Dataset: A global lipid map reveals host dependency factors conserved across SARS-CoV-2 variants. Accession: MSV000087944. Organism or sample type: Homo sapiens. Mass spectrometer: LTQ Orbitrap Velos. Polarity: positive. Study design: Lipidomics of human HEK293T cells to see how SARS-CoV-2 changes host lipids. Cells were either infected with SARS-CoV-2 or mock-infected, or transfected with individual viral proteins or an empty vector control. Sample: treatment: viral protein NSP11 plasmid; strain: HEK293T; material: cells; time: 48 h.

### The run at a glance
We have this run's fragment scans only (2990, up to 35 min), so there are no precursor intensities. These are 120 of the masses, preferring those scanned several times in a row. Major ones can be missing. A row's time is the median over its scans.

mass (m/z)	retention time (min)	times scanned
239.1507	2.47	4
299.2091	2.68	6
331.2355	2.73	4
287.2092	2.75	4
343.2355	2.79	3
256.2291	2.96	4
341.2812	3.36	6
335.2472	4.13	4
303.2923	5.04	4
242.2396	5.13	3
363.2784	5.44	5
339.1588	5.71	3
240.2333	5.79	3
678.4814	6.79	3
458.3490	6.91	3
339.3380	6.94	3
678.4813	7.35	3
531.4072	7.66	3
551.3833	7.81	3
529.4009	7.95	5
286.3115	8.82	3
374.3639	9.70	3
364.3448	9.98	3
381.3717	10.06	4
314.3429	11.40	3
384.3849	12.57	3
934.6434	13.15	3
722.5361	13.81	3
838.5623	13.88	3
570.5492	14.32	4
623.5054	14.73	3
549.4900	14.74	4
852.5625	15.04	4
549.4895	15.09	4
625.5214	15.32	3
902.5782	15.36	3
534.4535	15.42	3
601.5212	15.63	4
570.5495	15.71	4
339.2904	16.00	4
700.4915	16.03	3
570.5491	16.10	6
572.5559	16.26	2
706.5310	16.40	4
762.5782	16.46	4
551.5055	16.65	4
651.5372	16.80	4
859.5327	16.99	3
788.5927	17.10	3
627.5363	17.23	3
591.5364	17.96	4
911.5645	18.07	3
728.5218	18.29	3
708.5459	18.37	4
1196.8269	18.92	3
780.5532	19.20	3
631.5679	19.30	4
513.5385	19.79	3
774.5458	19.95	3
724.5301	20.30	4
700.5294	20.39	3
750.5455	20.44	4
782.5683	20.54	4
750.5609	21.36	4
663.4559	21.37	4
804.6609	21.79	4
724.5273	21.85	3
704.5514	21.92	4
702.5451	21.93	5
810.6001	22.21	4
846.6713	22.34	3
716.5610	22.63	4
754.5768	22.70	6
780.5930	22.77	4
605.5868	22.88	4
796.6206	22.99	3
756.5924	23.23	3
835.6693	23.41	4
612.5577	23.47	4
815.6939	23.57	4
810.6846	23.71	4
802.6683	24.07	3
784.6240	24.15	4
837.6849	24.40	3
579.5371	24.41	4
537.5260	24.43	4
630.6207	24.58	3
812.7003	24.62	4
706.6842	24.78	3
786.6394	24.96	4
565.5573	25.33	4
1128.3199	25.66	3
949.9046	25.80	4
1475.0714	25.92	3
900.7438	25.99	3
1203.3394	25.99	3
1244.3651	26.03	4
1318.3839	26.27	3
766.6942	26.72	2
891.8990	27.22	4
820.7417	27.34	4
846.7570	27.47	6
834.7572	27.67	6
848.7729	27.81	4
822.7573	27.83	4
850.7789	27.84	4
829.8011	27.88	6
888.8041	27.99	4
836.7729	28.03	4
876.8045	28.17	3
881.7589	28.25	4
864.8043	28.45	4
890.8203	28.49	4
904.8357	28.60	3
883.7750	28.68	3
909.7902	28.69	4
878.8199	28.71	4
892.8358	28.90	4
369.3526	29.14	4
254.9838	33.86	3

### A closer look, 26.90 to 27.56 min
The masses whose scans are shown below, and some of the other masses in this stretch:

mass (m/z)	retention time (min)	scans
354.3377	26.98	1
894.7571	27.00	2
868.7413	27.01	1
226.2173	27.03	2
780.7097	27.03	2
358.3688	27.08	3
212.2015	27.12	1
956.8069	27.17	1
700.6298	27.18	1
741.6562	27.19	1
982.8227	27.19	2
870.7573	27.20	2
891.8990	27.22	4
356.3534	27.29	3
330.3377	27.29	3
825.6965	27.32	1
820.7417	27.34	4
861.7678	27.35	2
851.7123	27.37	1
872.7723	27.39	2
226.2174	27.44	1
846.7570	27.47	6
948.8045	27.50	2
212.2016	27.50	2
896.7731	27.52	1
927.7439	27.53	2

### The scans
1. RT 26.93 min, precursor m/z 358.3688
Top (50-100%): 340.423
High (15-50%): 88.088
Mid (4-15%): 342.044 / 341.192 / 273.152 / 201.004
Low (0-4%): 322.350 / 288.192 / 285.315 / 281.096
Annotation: Ion formula C22H48NO2+; adduct and structure open.

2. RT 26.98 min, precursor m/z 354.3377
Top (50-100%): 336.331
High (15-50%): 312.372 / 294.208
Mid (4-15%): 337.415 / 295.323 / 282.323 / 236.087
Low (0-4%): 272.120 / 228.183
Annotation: Best ion formula, uncertain: C22H44NO2+.

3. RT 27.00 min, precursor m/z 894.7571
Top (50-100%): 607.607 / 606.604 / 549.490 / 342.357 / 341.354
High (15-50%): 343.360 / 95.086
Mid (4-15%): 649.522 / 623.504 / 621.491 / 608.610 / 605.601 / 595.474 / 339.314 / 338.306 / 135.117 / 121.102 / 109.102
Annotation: Ion formula C57H100NO6+; adduct and structure open.

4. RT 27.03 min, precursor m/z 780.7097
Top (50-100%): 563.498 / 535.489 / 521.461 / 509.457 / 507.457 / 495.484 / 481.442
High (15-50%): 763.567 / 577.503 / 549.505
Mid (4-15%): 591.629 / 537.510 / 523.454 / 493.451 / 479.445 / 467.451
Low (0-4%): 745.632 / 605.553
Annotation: Ion formula C48H94NO6+; adduct and structure open.

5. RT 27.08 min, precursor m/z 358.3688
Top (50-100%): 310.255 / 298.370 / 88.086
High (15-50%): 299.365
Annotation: Ion formula C22H48NO2+; adduct and structure open. Some main peaks are unassigned, so the spectrum may be mixed.

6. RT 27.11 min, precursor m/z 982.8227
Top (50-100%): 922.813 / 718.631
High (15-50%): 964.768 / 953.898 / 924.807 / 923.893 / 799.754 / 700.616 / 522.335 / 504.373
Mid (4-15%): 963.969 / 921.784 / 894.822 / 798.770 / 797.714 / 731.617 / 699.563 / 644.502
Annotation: Ion formula C58H113NO8P+; adduct and structure open. This ion alone may not settle the call.

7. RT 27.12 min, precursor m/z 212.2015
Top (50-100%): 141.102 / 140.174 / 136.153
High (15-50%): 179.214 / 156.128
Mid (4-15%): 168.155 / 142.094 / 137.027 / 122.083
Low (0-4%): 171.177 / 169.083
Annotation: Best ion formula, uncertain: C13H26NO+. Some main peaks are unassigned, so the spectrum may be mixed.

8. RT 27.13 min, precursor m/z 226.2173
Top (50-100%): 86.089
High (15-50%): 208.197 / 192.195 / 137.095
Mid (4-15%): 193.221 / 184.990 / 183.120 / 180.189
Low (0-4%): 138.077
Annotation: Best ion formula, uncertain: C14H28NO+. A better scan would help confirm this. Some main peaks are unassigned, so the spectrum may be mixed.

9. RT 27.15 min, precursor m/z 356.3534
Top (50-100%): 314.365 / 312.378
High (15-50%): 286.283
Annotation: Ion formula C22H46NO2+; adduct and structure open.

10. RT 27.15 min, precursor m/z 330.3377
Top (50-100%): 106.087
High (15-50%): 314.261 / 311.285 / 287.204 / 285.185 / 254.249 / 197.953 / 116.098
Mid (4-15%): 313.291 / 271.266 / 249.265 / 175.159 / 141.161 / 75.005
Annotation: Ion formula C20H44NO2+; adduct and structure open. Some main peaks are unassigned, so the spectrum may be mixed.

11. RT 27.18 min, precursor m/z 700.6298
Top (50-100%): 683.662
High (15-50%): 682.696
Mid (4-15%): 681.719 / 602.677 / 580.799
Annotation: Best ion formula, uncertain: C42H86NO4S+. This ion alone may not settle the call. Some main peaks are unassigned, so the spectrum may be mixed.

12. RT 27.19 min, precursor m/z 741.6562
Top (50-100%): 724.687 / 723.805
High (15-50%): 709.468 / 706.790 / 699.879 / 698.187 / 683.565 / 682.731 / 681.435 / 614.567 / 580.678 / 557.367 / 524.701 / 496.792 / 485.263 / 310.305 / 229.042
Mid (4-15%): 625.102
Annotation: Best ion formula, uncertain: C44H89N2O4S+. This ion alone may not settle the call.

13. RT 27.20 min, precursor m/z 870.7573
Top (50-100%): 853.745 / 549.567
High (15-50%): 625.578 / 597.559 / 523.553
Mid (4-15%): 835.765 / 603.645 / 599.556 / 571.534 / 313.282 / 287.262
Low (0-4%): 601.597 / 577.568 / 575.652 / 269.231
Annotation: Best ion formula, uncertain: C55H100NO6+.

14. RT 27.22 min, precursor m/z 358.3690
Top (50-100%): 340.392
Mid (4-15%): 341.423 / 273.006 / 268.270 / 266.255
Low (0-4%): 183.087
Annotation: Best ion formula, uncertain: C22H48NO2+.

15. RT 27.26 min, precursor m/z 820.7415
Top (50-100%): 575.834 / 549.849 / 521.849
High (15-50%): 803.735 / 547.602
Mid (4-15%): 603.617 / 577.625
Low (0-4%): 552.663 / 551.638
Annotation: Ion formula C51H98NO6+; adduct and structure open. A better scan would help confirm this. Some main peaks are unassigned, so the spectrum may be mixed.

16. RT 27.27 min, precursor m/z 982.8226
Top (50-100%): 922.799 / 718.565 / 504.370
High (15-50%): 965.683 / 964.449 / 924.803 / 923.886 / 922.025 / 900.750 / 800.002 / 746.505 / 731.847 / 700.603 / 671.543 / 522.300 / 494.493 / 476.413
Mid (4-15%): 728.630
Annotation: Best ion formula, uncertain: C58H113NO8P+. This ion alone may not settle the call.

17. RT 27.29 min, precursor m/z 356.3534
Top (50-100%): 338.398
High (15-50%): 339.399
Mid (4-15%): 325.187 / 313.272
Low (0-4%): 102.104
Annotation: Ion formula C22H46NO2+; adduct and structure open. Some main peaks are unassigned, so the spectrum may be mixed.

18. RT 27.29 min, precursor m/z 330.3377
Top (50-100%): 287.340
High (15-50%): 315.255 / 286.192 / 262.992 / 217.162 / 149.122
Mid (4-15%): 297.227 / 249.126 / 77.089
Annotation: Best ion formula, uncertain: C20H44NO2+. Some main peaks are unassigned, so the spectrum may be mixed.

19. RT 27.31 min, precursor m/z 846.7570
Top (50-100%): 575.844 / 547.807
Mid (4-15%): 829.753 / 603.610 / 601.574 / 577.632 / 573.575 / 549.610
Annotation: Ion formula C53H100NO6+; adduct and structure open. A better scan would help confirm this. Some main peaks are unassigned, so the spectrum may be mixed.

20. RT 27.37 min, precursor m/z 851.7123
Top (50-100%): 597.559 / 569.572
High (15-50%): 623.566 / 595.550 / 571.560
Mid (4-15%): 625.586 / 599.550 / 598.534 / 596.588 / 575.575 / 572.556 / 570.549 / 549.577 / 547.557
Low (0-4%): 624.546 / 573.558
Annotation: Ion formula C53H96NaO6+; adduct and structure open. A better scan would help confirm this.

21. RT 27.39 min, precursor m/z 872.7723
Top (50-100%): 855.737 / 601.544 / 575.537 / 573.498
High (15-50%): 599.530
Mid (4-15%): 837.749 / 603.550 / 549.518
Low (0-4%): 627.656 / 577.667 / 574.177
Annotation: Ion formula C55H102NO6+; adduct and structure open.

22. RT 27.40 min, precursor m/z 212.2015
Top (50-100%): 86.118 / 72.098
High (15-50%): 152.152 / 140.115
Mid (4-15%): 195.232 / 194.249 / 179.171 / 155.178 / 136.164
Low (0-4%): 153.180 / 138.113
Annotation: Best ion formula, uncertain: C13H26NO+. Some main peaks are unassigned, so the spectrum may be mixed.

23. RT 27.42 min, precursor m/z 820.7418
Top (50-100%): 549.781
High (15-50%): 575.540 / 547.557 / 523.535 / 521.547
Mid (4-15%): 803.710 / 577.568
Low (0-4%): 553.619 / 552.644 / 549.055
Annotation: Best ion formula, uncertain: C51H98NO6+. Some main peaks are unassigned, so the spectrum may be mixed.

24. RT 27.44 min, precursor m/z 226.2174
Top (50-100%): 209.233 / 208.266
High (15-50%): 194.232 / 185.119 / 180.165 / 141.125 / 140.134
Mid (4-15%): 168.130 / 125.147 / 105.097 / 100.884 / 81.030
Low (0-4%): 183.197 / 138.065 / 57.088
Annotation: Best ion formula, uncertain: C14H28NO+. A better scan would help confirm this. Some main peaks are unassigned, so the spectrum may be mixed.

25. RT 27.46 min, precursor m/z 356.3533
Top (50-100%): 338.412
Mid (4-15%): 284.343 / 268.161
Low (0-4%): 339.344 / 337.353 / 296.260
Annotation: Ion formula C22H46NO2+; adduct and structure open. Some main peaks are unassigned, so the spectrum may be mixed.

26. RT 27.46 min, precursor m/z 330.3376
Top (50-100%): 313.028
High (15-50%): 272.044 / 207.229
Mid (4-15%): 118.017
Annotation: Ion formula C20H44NO2+; adduct and structure open. Some main peaks are unassigned, so the spectrum may be mixed.

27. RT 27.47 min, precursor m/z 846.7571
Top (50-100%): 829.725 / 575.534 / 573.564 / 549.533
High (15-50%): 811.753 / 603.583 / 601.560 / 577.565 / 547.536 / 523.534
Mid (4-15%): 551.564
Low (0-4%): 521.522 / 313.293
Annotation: Best ion formula, uncertain: C53H100NO6+.

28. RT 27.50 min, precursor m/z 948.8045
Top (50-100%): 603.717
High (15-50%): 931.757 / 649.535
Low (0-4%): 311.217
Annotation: Best ion formula, uncertain: C61H106NO6+.

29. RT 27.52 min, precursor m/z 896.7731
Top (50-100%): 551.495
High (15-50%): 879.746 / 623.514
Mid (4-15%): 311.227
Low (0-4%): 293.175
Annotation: Ion formula C57H102NO6+; adduct and structure open.

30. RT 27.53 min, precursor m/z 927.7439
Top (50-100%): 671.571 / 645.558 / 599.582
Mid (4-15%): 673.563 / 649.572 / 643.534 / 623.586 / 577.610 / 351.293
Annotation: Ion formula C59H100NaO6+; adduct and structure open. A better scan would help confirm this.

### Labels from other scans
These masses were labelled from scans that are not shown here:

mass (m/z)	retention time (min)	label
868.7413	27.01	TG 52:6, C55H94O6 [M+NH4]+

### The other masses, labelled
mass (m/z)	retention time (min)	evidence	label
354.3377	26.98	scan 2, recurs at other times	tentatively C22H44NO2+ (perhaps background, or a peak's tail)
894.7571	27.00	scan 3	probably C57H100NO6+
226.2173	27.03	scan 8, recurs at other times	tentatively C14H28NO+ (the spectrum may be mixed) (perhaps background, or a peak's tail)
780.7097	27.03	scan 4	probably C48H94NO6+
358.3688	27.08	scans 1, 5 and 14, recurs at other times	probably C22H48NO2+ (perhaps background, or a peak's tail)
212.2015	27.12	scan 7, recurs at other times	tentatively C13H26NO+ (the spectrum may be mixed) (perhaps background, or a peak's tail)
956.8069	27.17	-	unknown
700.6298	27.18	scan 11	tentatively C42H86NO4S+ (the spectrum may be mixed)
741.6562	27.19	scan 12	tentatively C44H89N2O4S+
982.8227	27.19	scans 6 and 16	probably C58H113NO8P+
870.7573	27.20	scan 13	tentatively C55H100NO6+
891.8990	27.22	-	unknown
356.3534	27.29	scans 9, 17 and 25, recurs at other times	probably C22H46NO2+ (perhaps background, or a peak's tail)
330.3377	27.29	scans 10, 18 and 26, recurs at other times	probably C20H44NO2+ (the spectrum may be mixed) (perhaps background, or a peak's tail)
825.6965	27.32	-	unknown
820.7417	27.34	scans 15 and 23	probably C51H98NO6+ (the spectrum may be mixed)
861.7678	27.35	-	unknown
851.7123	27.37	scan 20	probably C53H96NaO6+
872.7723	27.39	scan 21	probably C55H102NO6+
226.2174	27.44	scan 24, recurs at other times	tentatively C14H28NO+ (the spectrum may be mixed) (perhaps background, or a peak's tail)
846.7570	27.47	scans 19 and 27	probably C53H100NO6+ (the spectrum may be mixed)
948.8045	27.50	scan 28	tentatively C61H106NO6+
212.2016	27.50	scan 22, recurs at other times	tentatively C13H26NO+ (the spectrum may be mixed) (perhaps background, or a peak's tail)
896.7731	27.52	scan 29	probably C57H102NO6+
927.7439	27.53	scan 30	probably C59H100NaO6+